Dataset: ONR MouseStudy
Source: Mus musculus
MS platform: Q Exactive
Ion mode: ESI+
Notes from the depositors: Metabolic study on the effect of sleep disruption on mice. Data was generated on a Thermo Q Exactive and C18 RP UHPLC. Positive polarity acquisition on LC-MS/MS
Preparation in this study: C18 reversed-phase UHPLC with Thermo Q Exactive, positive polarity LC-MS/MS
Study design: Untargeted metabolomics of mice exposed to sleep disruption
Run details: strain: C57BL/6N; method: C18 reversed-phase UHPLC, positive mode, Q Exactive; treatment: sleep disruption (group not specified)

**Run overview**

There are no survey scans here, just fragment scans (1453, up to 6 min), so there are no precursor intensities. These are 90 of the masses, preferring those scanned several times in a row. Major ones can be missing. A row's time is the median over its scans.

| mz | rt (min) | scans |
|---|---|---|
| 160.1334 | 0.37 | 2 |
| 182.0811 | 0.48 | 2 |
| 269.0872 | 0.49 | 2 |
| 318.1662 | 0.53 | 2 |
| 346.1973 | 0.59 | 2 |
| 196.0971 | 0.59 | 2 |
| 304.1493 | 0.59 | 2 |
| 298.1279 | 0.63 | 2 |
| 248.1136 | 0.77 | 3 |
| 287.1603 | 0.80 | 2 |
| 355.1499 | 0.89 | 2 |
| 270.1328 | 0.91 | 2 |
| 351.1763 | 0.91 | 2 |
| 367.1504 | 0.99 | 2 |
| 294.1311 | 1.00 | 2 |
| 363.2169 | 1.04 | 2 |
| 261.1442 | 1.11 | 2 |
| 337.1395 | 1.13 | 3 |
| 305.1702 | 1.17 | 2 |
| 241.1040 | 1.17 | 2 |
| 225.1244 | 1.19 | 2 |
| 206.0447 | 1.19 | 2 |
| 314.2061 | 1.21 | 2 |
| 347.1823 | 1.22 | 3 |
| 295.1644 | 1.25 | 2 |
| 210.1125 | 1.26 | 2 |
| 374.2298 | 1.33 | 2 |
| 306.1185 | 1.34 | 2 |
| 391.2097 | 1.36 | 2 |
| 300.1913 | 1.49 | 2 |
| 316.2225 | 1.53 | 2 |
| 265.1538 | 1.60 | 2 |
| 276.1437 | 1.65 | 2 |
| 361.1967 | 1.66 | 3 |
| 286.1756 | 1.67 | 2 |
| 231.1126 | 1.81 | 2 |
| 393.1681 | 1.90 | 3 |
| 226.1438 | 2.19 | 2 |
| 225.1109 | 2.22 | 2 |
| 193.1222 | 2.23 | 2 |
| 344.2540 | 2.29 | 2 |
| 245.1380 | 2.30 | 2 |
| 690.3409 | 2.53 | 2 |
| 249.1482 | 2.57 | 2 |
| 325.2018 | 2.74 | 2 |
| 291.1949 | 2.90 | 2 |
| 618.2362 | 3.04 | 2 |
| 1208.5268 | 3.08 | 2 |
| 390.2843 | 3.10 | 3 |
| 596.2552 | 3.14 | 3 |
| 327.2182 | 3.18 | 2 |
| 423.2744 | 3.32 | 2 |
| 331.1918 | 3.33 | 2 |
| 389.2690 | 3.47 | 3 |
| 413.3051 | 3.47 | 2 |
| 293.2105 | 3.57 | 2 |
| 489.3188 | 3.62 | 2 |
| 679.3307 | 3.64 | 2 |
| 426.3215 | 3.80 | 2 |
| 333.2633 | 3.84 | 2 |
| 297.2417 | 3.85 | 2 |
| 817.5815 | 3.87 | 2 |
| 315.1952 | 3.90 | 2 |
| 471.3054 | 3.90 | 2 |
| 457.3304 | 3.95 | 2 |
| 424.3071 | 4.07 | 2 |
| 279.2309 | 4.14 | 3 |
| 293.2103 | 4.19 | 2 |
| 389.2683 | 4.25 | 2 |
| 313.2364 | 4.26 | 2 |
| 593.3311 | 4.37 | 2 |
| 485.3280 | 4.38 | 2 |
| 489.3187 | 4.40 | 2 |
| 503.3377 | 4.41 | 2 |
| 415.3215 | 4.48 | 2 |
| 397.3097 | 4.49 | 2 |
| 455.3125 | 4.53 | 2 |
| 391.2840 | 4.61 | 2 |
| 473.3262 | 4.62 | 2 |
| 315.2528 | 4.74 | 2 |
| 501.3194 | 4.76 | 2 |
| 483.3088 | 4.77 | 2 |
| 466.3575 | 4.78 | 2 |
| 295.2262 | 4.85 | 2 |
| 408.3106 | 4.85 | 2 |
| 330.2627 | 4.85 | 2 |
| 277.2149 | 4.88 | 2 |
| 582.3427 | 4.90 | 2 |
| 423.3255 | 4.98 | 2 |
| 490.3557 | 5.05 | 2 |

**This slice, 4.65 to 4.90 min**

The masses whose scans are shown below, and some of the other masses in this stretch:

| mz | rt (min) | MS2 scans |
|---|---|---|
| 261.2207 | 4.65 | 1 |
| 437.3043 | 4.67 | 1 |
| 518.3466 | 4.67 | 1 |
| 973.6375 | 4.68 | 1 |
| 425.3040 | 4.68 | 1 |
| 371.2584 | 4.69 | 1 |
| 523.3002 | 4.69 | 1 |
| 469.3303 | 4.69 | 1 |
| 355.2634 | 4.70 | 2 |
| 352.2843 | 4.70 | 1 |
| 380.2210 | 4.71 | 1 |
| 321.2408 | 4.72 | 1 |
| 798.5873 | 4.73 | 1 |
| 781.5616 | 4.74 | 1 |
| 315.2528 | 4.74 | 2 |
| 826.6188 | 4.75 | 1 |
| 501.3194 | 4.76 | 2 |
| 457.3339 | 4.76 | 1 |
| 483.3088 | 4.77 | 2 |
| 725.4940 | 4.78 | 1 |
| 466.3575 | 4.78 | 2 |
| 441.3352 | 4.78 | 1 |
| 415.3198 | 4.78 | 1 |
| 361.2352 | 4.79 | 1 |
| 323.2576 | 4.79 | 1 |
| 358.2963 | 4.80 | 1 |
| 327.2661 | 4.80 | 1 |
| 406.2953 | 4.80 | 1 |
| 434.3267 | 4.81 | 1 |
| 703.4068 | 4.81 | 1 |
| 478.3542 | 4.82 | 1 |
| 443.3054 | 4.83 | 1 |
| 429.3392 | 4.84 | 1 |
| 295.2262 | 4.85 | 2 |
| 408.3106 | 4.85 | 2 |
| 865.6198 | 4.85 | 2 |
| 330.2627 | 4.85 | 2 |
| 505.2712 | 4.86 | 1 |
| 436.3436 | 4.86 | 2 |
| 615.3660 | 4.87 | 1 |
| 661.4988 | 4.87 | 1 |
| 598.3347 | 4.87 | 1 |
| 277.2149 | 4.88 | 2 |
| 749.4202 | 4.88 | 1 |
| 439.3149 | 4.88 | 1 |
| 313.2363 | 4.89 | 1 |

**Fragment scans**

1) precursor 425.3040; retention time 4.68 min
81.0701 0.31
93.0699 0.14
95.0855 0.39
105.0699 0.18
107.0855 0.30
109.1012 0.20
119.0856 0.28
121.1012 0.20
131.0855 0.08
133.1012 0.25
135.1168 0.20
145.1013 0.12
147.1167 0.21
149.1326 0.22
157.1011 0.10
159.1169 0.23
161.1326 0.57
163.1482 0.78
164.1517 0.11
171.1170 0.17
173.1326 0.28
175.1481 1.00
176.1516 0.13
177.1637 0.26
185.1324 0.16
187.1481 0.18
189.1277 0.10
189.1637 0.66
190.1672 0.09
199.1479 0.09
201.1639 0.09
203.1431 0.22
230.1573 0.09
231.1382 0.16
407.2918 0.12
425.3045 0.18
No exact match. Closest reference: enoxolone, CC1(C(=O)O)CCC2(C)CCC3(C)C(=CC(=O)C4C5(C)CCC(O)C(C)(C)C5CCC43C)C2C1 ([M+H-H2O]+ 453.3363), shifted by -28.0313 (-C2H4). Ion formula C28H41O3+. The link is tentative.
Peak assignments: 81.0701 = C6H9+; 93.0699 = C7H9+; 95.0855 = C7H11+; 105.0699 = C8H9+; 107.0855 = C8H11+; 109.1012 = C8H13+; 119.0856 = C9H11+; 131.0855 = C10H11+; 135.1168 = C10H15+; 145.1013 = C11H13+; 149.1326 = C11H17+; 157.1011 = C12H13+; 159.1169 = C12H15+; 161.1326 = C12H17+; 163.1482 = C12H19+; 171.1170 = C13H15+; 173.1326 = C13H17+; 175.1481 = C13H19+; 185.1324 = C14H17+; 187.1481 = C14H19+; 189.1277 = C13H17O+; 189.1637 = C14H21+; 199.1479 = C15H19+; 201.1639 = C15H21+; 407.2918 = C28H39O2+ loss of H2O; 425.3045 = precursor

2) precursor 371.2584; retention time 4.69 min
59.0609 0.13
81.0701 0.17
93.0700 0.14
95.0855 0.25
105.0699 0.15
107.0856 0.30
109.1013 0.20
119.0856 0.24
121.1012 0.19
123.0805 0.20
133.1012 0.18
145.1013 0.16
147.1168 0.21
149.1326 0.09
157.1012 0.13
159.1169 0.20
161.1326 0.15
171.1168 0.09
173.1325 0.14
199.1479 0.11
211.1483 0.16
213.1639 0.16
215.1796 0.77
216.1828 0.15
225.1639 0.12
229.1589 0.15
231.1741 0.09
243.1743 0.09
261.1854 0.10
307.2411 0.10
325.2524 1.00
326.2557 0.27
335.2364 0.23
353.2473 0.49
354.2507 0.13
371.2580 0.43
Composition C24H35O3+; not identified further.
Peak assignments: 81.0701 = C6H9+; 93.0700 = C7H9+; 95.0855 = C7H11+; 105.0699 = C8H9+; 107.0856 = C8H11+; 109.1013 = C8H13+; 119.0856 = C9H11+; 123.0805 = C8H11O+; 145.1013 = C11H13+; 149.1326 = C11H17+; 157.1012 = C12H13+; 159.1169 = C12H15+; 161.1326 = C12H17+; 171.1168 = C13H15+; 173.1325 = C13H17+ loss of C11H18O3; 199.1479 = C15H19+ loss of C9H16O3; 211.1483 = C16H19+ loss of C8H16O3; 213.1639 = C16H21+ loss of C8H14O3; 215.1796 = C16H23+ loss of C8H12O3; 225.1639 = C17H21+ loss of C7H14O3; 229.1589 = C16H21O+ loss of C8H14O2; 231.1741 = C16H23O+ loss of C8H12O2; 243.1743 = C17H23O+ loss of C7H12O2; 261.1854 = C17H25O2+ loss of C7H10O; 307.2411 = C23H31+ loss of CH2O2 + H2O; 325.2524 = C23H33O+ loss of CH2O2; 335.2364 = C24H31O+ loss of 2 H2O; 353.2473 = C24H33O2+ loss of H2O; 371.2580 = precursor

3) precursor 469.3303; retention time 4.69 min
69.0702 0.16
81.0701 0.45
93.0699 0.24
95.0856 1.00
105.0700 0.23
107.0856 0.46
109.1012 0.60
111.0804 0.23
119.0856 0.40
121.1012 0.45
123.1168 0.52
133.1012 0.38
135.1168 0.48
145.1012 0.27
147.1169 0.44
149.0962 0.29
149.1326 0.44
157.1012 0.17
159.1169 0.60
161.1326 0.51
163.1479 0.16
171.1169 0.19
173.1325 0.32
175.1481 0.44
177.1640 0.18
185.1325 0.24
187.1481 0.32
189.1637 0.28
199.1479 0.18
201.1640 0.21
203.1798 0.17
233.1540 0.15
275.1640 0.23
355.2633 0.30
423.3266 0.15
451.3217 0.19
Ion C30H45O4+, likely [M+H]+ of C30H44O4; structure open. Class: Prenol lipids.
Peak assignments: 69.0702 = C5H9+; 81.0701 = C6H9+; 93.0699 = C7H9+; 95.0856 = C7H11+; 105.0700 = C8H9+; 107.0856 = C8H11+; 109.1012 = C8H13+; 111.0804 = C7H11O+; 119.0856 = C9H11+; 123.1168 = C9H15+; 135.1168 = C10H15+; 145.1012 = C11H13+; 149.0962 = C10H13O+; 149.1326 = C11H17+; 157.1012 = C12H13+; 159.1169 = C12H15+; 161.1326 = C12H17+; 163.1479 = C12H19+; 171.1169 = C13H15+; 173.1325 = C13H17+; 175.1481 = C13H19+; 177.1640 = C13H21+; 185.1325 = C14H17+; 187.1481 = C14H19+; 189.1637 = C14H21+; 199.1479 = C15H19+; 201.1640 = C15H21+; 203.1798 = C15H23+; 233.1540 = C15H21O2+; 275.1640 = C17H23O3+ loss of C13H22O; 355.2633 = C24H35O2+ loss of C6H10O2; 423.3266 = C29H43O2+ loss of CH2O2; 451.3217 = C30H43O3+ loss of H2O
Candidates for C30H44O4 [M+H]+, with the chance of each: CC1(C(=O)O)CCC2(C)CCC3(C)C(=C2C1)CC(=O)C1C2(C)CCC(=O)C(C)(C)C2CCC13C: 0.08; CC1(C)CCC23CCC4(C)C(CCC5C6(C)CC(=O)C(=O)C(C)(C)C6CCC54C)C2C1OC3=O: 0.03; not listed: 0.89

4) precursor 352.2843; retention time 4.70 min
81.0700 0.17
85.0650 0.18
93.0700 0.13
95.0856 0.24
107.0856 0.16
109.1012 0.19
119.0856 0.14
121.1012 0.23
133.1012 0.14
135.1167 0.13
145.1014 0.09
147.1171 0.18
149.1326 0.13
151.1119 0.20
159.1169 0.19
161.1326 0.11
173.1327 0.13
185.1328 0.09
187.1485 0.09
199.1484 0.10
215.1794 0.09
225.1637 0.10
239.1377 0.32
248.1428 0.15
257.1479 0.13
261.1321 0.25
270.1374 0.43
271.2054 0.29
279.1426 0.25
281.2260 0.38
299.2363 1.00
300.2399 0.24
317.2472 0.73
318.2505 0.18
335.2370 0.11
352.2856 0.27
Ion C21H38NO3+, likely [M+NH4]+ of C21H34O3; structure open.
Peak assignments: 81.0700 = C6H9+; 85.0650 = C5H9O+; 93.0700 = C7H9+; 95.0856 = C7H11+; 107.0856 = C8H11+; 109.1012 = C8H13+; 119.0856 = C9H11+; 135.1167 = C10H15+; 145.1014 = C11H13+; 149.1326 = C11H17+; 151.1119 = C10H15O+; 159.1169 = C12H15+; 161.1326 = C12H17+ loss of C9H21NO3; 173.1327 = C13H17+; 185.1328 = C14H17+; 187.1485 = C14H19+; 271.2054 = C19H27O+; 281.2260 = C21H29+; 299.2363 = C21H31O+ loss of 2 H2O + NH3; 317.2472 = C21H33O2+ loss of H2O + NH3; 352.2856 = precursor
Candidates for C21H34O3 [M+NH4]+, with the chance of each: CC(=O)C1CCC2C3CC(O)C4CC(O)CCC4(C)C3CCC12C: 0.27; 5alpha-pregnan-3alpha,11beta-diol-20-one, CC(=O)C1CCC2C3CCC4CC(O)CCC4(C)C3C(O)CC12C: 0.20; 3alpha,12alpha-Dihydroxy-5beta-pregnan-20-one, CC(=O)C1CCC2C3CCC4CC(O)CCC4(C)C3CC(O)C12C: 0.10; CC(=O)C1CCC2C3CCC4CC(O)(O)CCC4(C)C3CCC12C: 0.09; CC(=O)C1(O)CCC2C3CCC4CC(O)CCC4(C)C3CCC21C: 0.07; not listed: 0.27

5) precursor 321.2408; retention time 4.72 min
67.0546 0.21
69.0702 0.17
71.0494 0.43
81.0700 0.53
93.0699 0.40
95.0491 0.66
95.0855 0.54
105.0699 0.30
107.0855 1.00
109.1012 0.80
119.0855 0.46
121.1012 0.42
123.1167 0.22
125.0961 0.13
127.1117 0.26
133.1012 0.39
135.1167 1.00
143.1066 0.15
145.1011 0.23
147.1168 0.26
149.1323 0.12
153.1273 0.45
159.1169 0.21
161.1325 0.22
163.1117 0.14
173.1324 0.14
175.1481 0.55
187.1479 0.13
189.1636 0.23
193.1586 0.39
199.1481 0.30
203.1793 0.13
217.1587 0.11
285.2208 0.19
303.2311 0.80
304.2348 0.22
Ion C20H33O3+, likely [M+H]+ of C20H32O3; structure open.
Peak assignments: 67.0546 = C5H7+; 69.0702 = C5H9+; 71.0494 = C4H7O+; 81.0700 = C6H9+; 93.0699 = C7H9+; 95.0491 = C6H7O+; 95.0855 = C7H11+; 105.0699 = C8H9+; 107.0855 = C8H11+; 109.1012 = C8H13+; 119.0855 = C9H11+; 123.1167 = C9H15+ loss of C11H18O3; 125.0961 = C8H13O+ loss of C12H20O2; 127.1117 = C8H15O+ loss of C12H18O2; 135.1167 = C10H15+ loss of C10H18O3; 143.1066 = C8H15O2+ loss of C12H18O; 145.1011 = C11H13+ loss of C9H20O3; 149.1323 = C11H17+ loss of C9H16O3; 153.1273 = C10H17O+ loss of C10H16O2; 159.1169 = C12H15+ loss of C8H18O3; 161.1325 = C12H17+ loss of C8H16O3; 163.1117 = C11H15O+ loss of C9H18O2; 173.1324 = C13H17+ loss of C7H16O3; 175.1481 = C13H19+ loss of C7H14O3; 187.1479 = C14H19+ loss of C6H14O3; 189.1636 = C14H21+ loss of C6H12O3; 193.1586 = C13H21O+ loss of C7H12O2; 203.1793 = C15H23+ loss of C5H10O3; 217.1587 = C15H21O+ loss of C5H12O2; 285.2208 = C20H29O+ loss of 2 H2O; 303.2311 = C20H31O2+ loss of H2O

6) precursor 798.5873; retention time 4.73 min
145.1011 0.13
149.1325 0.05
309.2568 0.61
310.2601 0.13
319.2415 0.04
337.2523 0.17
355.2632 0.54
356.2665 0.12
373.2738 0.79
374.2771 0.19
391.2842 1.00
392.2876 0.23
[2M+NH4]+ of C24H38O4; probably 12-Ketolithocholic acid, CC(CCC(=O)O)C1CCC2C3CCC4CC(O)CCC4(C)C3CC(=O)C12C or a near isomer. Another ion of the same compound would help confirm this.
Peak assignments: 145.1011 = C11H13+; 149.1325 = C11H17+; 309.2568 = C23H33+; 319.2415 = C24H31+; 337.2523 = C24H33O+; 355.2632 = C24H35O2+; 373.2738 = C24H37O3+; 391.2842 = C24H39O4+

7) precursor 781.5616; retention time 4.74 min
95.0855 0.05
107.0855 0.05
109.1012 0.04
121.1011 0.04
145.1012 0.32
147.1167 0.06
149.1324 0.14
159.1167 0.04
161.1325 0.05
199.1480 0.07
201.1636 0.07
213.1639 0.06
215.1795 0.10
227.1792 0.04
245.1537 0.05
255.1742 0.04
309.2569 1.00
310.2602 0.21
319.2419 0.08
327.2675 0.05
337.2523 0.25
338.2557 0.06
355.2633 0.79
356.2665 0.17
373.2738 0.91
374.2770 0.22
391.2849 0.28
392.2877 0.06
Comes out with scan 6, and together they fit one molecule, C24H38O4, as [2M+NH4]+ there and [2M+H]+ here. So this ion is probably C48H77O8+.
Peak assignments: 95.0855 = C7H11+; 107.0855 = C8H11+; 109.1012 = C8H13+; 145.1012 = C11H13+; 149.1324 = C11H17+; 159.1167 = C12H15+; 161.1325 = C12H17+; 199.1480 = C15H19+; 201.1636 = C15H21+; 213.1639 = C16H21+; 215.1795 = C16H23+; 227.1792 = C17H23+; 245.1537 = C16H21O2+; 255.1742 = C18H23O+; 309.2569 = C23H33+; 319.2419 = C24H31+; 327.2675 = C23H35O+; 337.2523 = C24H33O+; 355.2633 = C24H35O2+; 373.2738 = C24H37O3+; 391.2849 = C24H39O4+

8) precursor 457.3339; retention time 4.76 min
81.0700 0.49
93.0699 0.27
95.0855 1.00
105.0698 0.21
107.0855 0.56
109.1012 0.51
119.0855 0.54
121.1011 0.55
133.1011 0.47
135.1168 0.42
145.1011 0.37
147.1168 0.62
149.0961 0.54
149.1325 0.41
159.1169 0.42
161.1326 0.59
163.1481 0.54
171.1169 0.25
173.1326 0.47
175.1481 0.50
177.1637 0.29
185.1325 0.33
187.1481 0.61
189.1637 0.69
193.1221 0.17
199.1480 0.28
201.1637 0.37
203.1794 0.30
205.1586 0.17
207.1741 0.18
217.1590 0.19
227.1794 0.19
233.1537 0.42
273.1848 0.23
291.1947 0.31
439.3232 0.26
Composition C29H45O4+; not identified further.
Peak assignments: 81.0700 = C6H9+; 93.0699 = C7H9+; 95.0855 = C7H11+; 105.0698 = C8H9+; 107.0855 = C8H11+; 109.1012 = C8H13+; 119.0855 = C9H11+; 135.1168 = C10H15+; 145.1011 = C11H13+; 149.0961 = C10H13O+; 149.1325 = C11H17+; 159.1169 = C12H15+; 161.1326 = C12H17+; 163.1481 = C12H19+; 171.1169 = C13H15+; 173.1326 = C13H17+; 175.1481 = C13H19+; 177.1637 = C13H21+; 185.1325 = C14H17+; 187.1481 = C14H19+; 189.1637 = C14H21+; 193.1221 = C12H17O2+; 199.1480 = C15H19+; 201.1637 = C15H21+; 203.1794 = C15H23+; 205.1586 = C14H21O+; 207.1741 = C14H23O+; 217.1590 = C15H21O+; 227.1794 = C17H23+; 233.1537 = C15H21O2+; 273.1848 = C18H25O2+ loss of C11H20O2; 291.1947 = C18H27O3+ loss of C11H18O; 439.3232 = C29H43O3+ loss of H2O

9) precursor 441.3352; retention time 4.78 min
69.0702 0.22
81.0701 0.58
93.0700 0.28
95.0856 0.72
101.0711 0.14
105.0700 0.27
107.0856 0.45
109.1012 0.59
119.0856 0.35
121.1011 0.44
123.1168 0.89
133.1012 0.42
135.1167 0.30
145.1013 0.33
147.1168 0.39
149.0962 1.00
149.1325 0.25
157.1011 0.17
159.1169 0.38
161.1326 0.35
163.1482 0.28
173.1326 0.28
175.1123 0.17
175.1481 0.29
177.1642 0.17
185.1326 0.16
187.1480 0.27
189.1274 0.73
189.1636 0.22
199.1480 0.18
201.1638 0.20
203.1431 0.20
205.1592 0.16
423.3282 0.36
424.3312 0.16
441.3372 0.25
Level 3: related to the [M+H-H2O]+ ion of Trametenolic acid, CC(C)=CCCC(C(=O)O)C1CCC2(C)C3=C(CCC12C)C1(C)CCC(O)C(C)(C)C1CC3, with +O -CH2 (+1.9793 Da). That gives C29H45O3+. The link is tentative.
Peak assignments: 69.0702 = C5H9+; 81.0701 = C6H9+; 93.0700 = C7H9+; 95.0856 = C7H11+; 105.0700 = C8H9+; 107.0856 = C8H11+; 109.1012 = C8H13+; 119.0856 = C9H11+; 123.1168 = C9H15+; 135.1167 = C10H15+; 145.1013 = C11H13+; 149.0962 = C10H13O+; 149.1325 = C11H17+; 159.1169 = C12H15+; 161.1326 = C12H17+; 173.1326 = C13H17+; 175.1123 = C12H15O+; 175.1481 = C13H19+; 185.1326 = C14H17+; 187.1480 = C14H19+; 189.1274 = C13H17O+; 189.1636 = C14H21+; 199.1480 = C15H19+; 201.1638 = C15H21+; 203.1431 = C14H19O+; 205.1592 = C14H21O+; 441.3372 = precursor

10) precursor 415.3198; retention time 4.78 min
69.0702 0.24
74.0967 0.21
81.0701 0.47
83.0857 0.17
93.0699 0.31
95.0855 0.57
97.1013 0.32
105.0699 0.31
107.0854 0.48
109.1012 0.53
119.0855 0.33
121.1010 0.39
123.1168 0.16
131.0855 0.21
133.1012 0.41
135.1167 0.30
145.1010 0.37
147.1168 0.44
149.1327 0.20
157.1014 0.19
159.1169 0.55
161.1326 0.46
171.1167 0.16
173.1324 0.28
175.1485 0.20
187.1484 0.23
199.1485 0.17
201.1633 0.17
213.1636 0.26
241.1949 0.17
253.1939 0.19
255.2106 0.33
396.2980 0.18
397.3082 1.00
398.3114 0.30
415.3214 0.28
Composition C27H43O3+; not identified further.
Peak assignments: 69.0702 = C5H9+; 81.0701 = C6H9+; 83.0857 = C6H11+; 93.0699 = C7H9+; 95.0855 = C7H11+; 97.1013 = C7H13+; 105.0699 = C8H9+; 107.0854 = C8H11+; 109.1012 = C8H13+; 119.0855 = C9H11+; 123.1168 = C9H15+; 131.0855 = C10H11+; 135.1167 = C10H15+; 145.1010 = C11H13+; 149.1327 = C11H17+; 157.1014 = C12H13+; 159.1169 = C12H15+; 161.1326 = C12H17+; 171.1167 = C13H15+; 173.1324 = C13H17+; 175.1485 = C13H19+; 187.1484 = C14H19+; 199.1485 = C15H19+; 201.1633 = C15H21+; 213.1636 = C16H21+; 241.1949 = C18H25+ loss of C9H18O3; 253.1939 = C19H25+ loss of C8H18O3; 255.2106 = C19H27+ loss of C8H16O3; 397.3082 = C27H41O2+ loss of H2O; 415.3214 = precursor

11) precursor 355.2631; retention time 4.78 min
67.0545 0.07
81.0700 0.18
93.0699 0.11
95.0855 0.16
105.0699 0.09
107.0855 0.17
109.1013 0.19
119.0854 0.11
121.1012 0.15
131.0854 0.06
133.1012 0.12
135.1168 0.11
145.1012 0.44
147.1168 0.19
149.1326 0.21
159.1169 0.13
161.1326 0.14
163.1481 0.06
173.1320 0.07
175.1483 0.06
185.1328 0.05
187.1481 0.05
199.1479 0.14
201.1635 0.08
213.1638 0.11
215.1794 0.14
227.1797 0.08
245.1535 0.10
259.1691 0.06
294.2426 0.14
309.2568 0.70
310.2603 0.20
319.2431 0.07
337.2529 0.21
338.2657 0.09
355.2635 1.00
Appears at about the same time as scan 6, and together they fit one molecule, C24H38O4, as [2M+NH4]+ there and [M+H-2H2O]+ here. That would make the ion C24H35O2+.
Peak assignments: 67.0545 = C5H7+; 81.0700 = C6H9+; 93.0699 = C7H9+; 95.0855 = C7H11+; 105.0699 = C8H9+; 107.0855 = C8H11+; 109.1013 = C8H13+; 119.0854 = C9H11+; 131.0854 = C10H11+; 135.1168 = C10H15+; 145.1012 = C11H13+; 149.1326 = C11H17+; 159.1169 = C12H15+ loss of C12H20O2; 161.1326 = C12H17+ loss of C12H18O2; 163.1481 = C12H19+ loss of C12H16O2; 173.1320 = C13H17+ loss of C11H18O2; 175.1483 = C13H19+ loss of C11H16O2; 185.1328 = C14H17+ loss of C10H18O2; 187.1481 = C14H19+ loss of C10H16O2; 199.1479 = C15H19+ loss of C9H16O2; 201.1635 = C15H21+ loss of C9H14O2; 213.1638 = C16H21+ loss of C8H14O2; 215.1794 = C16H23+ loss of C8H12O2; 227.1797 = C17H23+ loss of C7H12O2; 245.1535 = C16H21O2+ loss of C8H14; 259.1691 = C17H23O2+ loss of C7H12; 309.2568 = C23H33+ loss of CH2O2; 319.2431 = C24H31+ loss of 2 H2O; 337.2529 = C24H33O+ loss of H2O; 355.2635 = precursor

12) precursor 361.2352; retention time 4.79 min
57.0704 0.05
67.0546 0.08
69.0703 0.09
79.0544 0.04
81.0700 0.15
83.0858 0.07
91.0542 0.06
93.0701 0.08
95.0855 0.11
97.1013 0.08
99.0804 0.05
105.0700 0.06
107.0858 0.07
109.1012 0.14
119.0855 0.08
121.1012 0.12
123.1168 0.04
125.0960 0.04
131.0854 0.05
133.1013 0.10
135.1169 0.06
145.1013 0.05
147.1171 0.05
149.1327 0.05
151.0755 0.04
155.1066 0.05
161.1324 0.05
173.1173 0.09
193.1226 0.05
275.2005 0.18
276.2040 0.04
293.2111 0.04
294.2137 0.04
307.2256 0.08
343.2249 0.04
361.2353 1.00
Ion C20H34NaO4+, likely [M+Na]+ of C20H34O4; structure open.
Peak assignments: 57.0704 = C4H9+; 67.0546 = C5H7+; 69.0703 = C5H9+; 79.0544 = C6H7+; 81.0700 = C6H9+; 83.0858 = C6H11+; 91.0542 = C7H7+; 93.0701 = C7H9+; 95.0855 = C7H11+; 97.1013 = C7H13+; 99.0804 = C6H11O+; 105.0700 = C8H9+; 107.0858 = C8H11+; 109.1012 = C8H13+; 119.0855 = C9H11+; 123.1168 = C9H15+; 125.0960 = C8H13O+; 131.0854 = C10H11+; 135.1169 = C10H15+; 145.1013 = C11H13+; 149.1327 = C11H17+; 151.0755 = C9H11O2+; 155.1066 = C9H15O2+; 161.1324 = C12H17+; 173.1173 = C9H17O3+ loss of C11H17NaO; 193.1226 = C12H17O2+ loss of C8H17NaO2; 275.2005 = C18H27O2+; 293.2111 = C18H29O3+ loss of C2H5NaO; 343.2249 = C20H32NaO3+ loss of H2O; 361.2353 = precursor

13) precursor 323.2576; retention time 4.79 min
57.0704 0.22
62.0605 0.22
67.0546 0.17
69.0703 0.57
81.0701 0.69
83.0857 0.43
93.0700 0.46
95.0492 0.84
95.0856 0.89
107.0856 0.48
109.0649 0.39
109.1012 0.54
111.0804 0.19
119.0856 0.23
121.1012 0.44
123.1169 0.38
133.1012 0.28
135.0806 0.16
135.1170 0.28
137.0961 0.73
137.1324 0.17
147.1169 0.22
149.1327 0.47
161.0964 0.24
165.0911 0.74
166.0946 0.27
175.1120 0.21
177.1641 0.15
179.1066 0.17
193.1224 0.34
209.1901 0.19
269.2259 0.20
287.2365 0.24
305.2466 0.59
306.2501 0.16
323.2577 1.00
Composition C20H35O3+; not identified further.
Peak assignments: 57.0704 = C4H9+; 67.0546 = C5H7+; 69.0703 = C5H9+; 81.0701 = C6H9+; 83.0857 = C6H11+; 93.0700 = C7H9+; 95.0492 = C6H7O+; 95.0856 = C7H11+; 107.0856 = C8H11+; 109.0649 = C7H9O+; 109.1012 = C8H13+; 111.0804 = C7H11O+; 119.0856 = C9H11+; 123.1169 = C9H15+; 135.0806 = C9H11O+ loss of C11H24O2; 135.1170 = C10H15+ loss of C10H20O3; 137.0961 = C9H13O+ loss of C11H22O2; 137.1324 = C10H17+ loss of C10H18O3; 149.1327 = C11H17+ loss of C9H18O3; 161.0964 = C11H13O+; 165.0911 = C10H13O2+ loss of C10H22O; 175.1120 = C12H15O+; 177.1641 = C13H21+ loss of C7H14O3; 179.1066 = C11H15O2+ loss of C9H20O; 193.1224 = C12H17O2+ loss of C8H18O; 209.1901 = C14H25O+ loss of C6H10O2; 269.2259 = C20H29+ loss of 3 H2O; 287.2365 = C20H31O+ loss of 2 H2O; 305.2466 = C20H33O2+ loss of H2O; 323.2577 = precursor

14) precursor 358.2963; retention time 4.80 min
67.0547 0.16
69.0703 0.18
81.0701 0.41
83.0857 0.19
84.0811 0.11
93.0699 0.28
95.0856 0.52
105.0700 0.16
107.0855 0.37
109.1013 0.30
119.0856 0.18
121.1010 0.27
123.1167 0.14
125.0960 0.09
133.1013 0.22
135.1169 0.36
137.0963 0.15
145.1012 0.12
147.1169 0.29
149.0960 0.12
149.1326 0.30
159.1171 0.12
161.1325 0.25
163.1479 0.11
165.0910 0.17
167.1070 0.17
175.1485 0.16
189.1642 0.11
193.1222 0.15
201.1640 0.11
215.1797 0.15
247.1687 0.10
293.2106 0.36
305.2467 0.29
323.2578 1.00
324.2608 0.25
Ion C20H40NO4+, likely [M+NH4]+ of C20H36O4; structure open.
Peak assignments: 67.0547 = C5H7+; 69.0703 = C5H9+; 81.0701 = C6H9+; 83.0857 = C6H11+; 93.0699 = C7H9+; 95.0856 = C7H11+; 105.0700 = C8H9+; 107.0855 = C8H11+; 109.1013 = C8H13+; 119.0856 = C9H11+; 123.1167 = C9H15+; 125.0960 = C8H13O+; 135.1169 = C10H15+; 137.0963 = C9H13O+; 145.1012 = C11H13+; 149.0960 = C10H13O+; 149.1326 = C11H17+; 159.1171 = C12H15+; 161.1325 = C12H17+; 163.1479 = C12H19+; 165.0910 = C10H13O2+; 167.1070 = C10H15O2+; 175.1485 = C13H19+; 189.1642 = C14H21+; 193.1222 = C12H17O2+; 305.2467 = C20H33O2+ loss of 2 H2O + NH3; 323.2578 = C20H35O3+ loss of H2O + NH3

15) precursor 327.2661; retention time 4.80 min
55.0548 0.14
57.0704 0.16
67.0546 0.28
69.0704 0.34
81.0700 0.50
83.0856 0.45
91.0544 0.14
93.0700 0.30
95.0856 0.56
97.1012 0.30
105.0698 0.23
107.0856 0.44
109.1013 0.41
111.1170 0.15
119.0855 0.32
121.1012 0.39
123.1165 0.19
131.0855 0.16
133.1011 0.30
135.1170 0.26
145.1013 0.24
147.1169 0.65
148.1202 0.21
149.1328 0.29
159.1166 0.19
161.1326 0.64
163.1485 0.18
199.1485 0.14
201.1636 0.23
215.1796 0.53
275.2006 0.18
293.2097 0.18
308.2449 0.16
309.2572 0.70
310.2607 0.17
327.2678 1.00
Tentative composition C23H35O+.
Peak assignments: 55.0548 = C4H7+; 57.0704 = C4H9+; 67.0546 = C5H7+; 69.0704 = C5H9+; 81.0700 = C6H9+; 83.0856 = C6H11+; 91.0544 = C7H7+; 93.0700 = C7H9+; 95.0856 = C7H11+; 97.1012 = C7H13+; 105.0698 = C8H9+; 107.0856 = C8H11+; 109.1013 = C8H13+; 111.1170 = C8H15+; 119.0855 = C9H11+; 123.1165 = C9H15+; 131.0855 = C10H11+ loss of C13H24O; 135.1170 = C10H15+ loss of C13H20O; 145.1013 = C11H13+ loss of C12H22O; 149.1328 = C11H17+ loss of C12H18O; 159.1166 = C12H15+ loss of C11H20O; 161.1326 = C12H17+ loss of C11H18O; 163.1485 = C12H19+ loss of C11H16O; 199.1485 = C15H19+ loss of C8H16O; 201.1636 = C15H21+ loss of C8H14O; 215.1796 = C16H23+ loss of C7H12O; 309.2572 = C23H33+ loss of H2O; 327.2678 = precursor

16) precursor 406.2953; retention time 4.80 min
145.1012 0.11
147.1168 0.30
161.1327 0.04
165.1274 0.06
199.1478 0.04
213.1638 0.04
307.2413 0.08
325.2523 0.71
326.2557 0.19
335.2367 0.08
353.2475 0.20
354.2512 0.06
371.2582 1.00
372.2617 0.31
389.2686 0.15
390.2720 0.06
Ion C24H40NO4+, likely [M+NH4]+ of C24H36O4; structure open.
Peak assignments: 145.1012 = C11H13+; 161.1327 = C12H17+; 165.1274 = C11H17O+; 199.1478 = C15H19+; 213.1638 = C16H21+ loss of C8H19NO4; 307.2413 = C23H31+; 325.2523 = C23H33O+; 335.2367 = C24H31O+; 353.2475 = C24H33O2+ loss of 2 H2O + NH3; 371.2582 = C24H35O3+ loss of H2O + NH3; 389.2686 = C24H37O4+ loss of NH3
Candidates for C24H36O4 [M+NH4]+, with the chance of each: 3,12-Diketocholanic acid, CC(CCC(=O)O)C1CCC2C3CCC4CC(=O)CCC4(C)C3CC(=O)C12C: 0.45; 3,7-Diketocholanic acid, CC(CCC(=O)O)C1CCC2C3C(=O)CC4CC(=O)CCC4(C)C3CCC12C: 0.07; not listed: 0.48

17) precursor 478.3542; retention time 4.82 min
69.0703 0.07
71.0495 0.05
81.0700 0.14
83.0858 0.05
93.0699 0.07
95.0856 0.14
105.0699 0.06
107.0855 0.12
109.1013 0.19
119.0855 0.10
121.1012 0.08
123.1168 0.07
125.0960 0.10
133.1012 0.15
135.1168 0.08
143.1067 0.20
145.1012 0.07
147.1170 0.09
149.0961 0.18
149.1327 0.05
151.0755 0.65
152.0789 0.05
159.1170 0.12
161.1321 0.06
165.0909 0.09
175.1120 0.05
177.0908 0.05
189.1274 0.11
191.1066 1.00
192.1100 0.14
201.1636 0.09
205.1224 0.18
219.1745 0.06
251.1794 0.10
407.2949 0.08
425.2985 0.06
Ion C28H48NO5+, likely [M+NH4]+ of C28H44O5; structure open.
Peak assignments: 69.0703 = C5H9+; 71.0495 = C4H7O+; 81.0700 = C6H9+; 83.0858 = C6H11+; 93.0699 = C7H9+; 95.0856 = C7H11+; 105.0699 = C8H9+; 107.0855 = C8H11+; 109.1013 = C8H13+; 119.0855 = C9H11+; 123.1168 = C9H15+; 125.0960 = C8H13O+; 135.1168 = C10H15+; 143.1067 = C8H15O2+; 145.1012 = C11H13+; 149.0961 = C10H13O+; 149.1327 = C11H17+; 151.0755 = C9H11O2+; 159.1170 = C12H15+; 161.1321 = C12H17+; 165.0909 = C10H13O2+; 175.1120 = C12H15O+; 177.0908 = C11H13O2+; 189.1274 = C13H17O+; 191.1066 = C12H15O2+; 201.1636 = C15H21+; 205.1224 = C13H17O2+; 219.1745 = C15H23O+; 251.1794 = C19H23+; 407.2949 = C28H39O2+

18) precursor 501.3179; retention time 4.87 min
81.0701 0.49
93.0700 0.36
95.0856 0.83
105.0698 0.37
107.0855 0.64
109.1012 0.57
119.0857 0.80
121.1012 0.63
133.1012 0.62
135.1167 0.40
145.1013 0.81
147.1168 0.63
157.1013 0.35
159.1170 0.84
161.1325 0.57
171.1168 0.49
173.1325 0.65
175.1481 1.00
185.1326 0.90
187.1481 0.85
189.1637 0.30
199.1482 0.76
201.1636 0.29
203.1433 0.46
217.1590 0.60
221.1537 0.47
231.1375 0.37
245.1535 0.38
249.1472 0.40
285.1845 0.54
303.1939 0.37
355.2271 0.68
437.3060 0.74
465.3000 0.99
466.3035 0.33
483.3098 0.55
Composition C30H45O6+; not identified further.
Peak assignments: 81.0701 = C6H9+; 93.0700 = C7H9+; 95.0856 = C7H11+; 105.0698 = C8H9+; 107.0855 = C8H11+; 109.1012 = C8H13+; 119.0857 = C9H11+; 135.1167 = C10H15+; 145.1013 = C11H13+; 157.1013 = C12H13+; 159.1170 = C12H15+; 161.1325 = C12H17+; 171.1168 = C13H15+; 173.1325 = C13H17+; 175.1481 = C13H19+; 185.1326 = C14H17+; 187.1481 = C14H19+; 189.1637 = C14H21+; 199.1482 = C15H19+; 201.1636 = C15H21+; 203.1433 = C14H19O+; 217.1590 = C15H21O+; 221.1537 = C14H21O2+; 231.1375 = C15H19O2+; 245.1535 = C16H21O2+; 249.1472 = C15H21O3+; 285.1845 = C19H25O2+; 303.1939 = C19H27O3+ loss of C11H18O3; 355.2271 = C23H31O3+ loss of C7H14O3; 437.3060 = C29H41O3+ loss of CH2O2 + H2O; 465.3000 = C30H41O4+ loss of 2 H2O; 483.3098 = C30H43O5+ loss of H2O

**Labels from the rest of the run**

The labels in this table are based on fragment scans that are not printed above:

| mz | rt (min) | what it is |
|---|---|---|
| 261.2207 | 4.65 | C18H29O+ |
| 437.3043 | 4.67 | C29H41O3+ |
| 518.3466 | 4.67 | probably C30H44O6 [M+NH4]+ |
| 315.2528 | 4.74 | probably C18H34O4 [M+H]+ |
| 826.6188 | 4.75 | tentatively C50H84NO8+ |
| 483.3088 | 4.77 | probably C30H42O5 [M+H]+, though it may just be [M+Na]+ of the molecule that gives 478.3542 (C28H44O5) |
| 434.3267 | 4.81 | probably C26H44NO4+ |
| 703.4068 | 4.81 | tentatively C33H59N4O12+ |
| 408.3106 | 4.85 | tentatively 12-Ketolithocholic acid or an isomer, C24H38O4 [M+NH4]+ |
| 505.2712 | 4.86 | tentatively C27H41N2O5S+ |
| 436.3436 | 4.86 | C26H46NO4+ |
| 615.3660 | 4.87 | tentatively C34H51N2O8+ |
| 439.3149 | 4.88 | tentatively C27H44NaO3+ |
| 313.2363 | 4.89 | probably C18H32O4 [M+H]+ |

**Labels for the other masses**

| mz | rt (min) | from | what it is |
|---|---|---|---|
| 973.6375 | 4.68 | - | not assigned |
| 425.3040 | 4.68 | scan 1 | C28H41O3+ |
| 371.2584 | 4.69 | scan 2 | C24H35O3+ |
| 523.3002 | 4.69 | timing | probably [M+Na]+ of the molecule that gives 518.3466 (C30H44O6) |
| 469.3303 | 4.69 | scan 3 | probably C30H44O4 [M+H]+ |
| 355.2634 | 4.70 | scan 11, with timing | probably [M+H-2H2O]+ of the molecule that gives 798.5873 (likely 12-Ketolithocholic acid or an isomer) |
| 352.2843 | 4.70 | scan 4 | probably C21H34O3 [M+NH4]+ |
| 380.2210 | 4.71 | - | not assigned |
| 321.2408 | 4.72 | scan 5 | probably C20H32O3 [M+H]+ |
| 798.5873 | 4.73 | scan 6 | likely 12-Ketolithocholic acid or an isomer, C24H38O4 [2M+NH4]+ |
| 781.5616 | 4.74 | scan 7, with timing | probably [2M+H]+ of the molecule that gives 798.5873 (likely 12-Ketolithocholic acid or an isomer) |
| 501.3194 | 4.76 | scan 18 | C30H45O6+ |
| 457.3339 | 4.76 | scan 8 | C29H45O4+ |
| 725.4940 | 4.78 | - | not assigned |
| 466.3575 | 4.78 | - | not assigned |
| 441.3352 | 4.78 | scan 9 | C29H45O3+ |
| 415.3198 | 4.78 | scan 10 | C27H43O3+ |
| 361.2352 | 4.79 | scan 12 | probably C20H34O4 [M+Na]+ |
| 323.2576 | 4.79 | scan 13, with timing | probably [M+H-H2O]+ of the molecule that gives 358.2963 (C20H36O4) |
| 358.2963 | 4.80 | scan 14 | probably C20H36O4 [M+NH4]+ |
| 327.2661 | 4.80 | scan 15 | tentatively C23H35O+ |
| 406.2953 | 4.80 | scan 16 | probably C24H36O4 [M+NH4]+ |
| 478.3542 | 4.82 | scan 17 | probably C28H44O5 [M+NH4]+ |
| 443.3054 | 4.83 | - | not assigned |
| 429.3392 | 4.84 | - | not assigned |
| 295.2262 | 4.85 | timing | probably [M+H-H2O]+ of the molecule that gives 313.2363 (C18H32O4) |
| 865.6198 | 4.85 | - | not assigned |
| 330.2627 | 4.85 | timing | probably [M+NH4]+ of the molecule that gives 313.2363 (C18H32O4) |
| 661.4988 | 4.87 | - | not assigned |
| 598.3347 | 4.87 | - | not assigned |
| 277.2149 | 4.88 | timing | probably [M+H-2H2O]+ of the molecule that gives 313.2363 (C18H32O4) |
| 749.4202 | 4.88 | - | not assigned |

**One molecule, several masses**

- At 4.67 min, 2 masses probably come from one molecule, C30H44O6: 518.3466 [M+NH4]+ and 523.3002 [M+Na]+.
- At 4.73 min, 3 masses probably come from one molecule, likely 12-Ketolithocholic acid or an isomer (C24H38O4): 798.5873 [2M+NH4]+, 355.2634 [M+H-2H2O]+ and 781.5616 [2M+H]+.
- At 4.80 min, 2 masses probably come from one molecule, C20H36O4: 358.2963 [M+NH4]+ and 323.2576 [M+H-H2O]+.
- At 4.89 min, 4 masses probably come from one molecule, C18H32O4: 313.2363 [M+H]+, 330.2627 [M+NH4]+, 295.2262 [M+H-H2O]+ and 277.2149 [M+H-2H2O]+.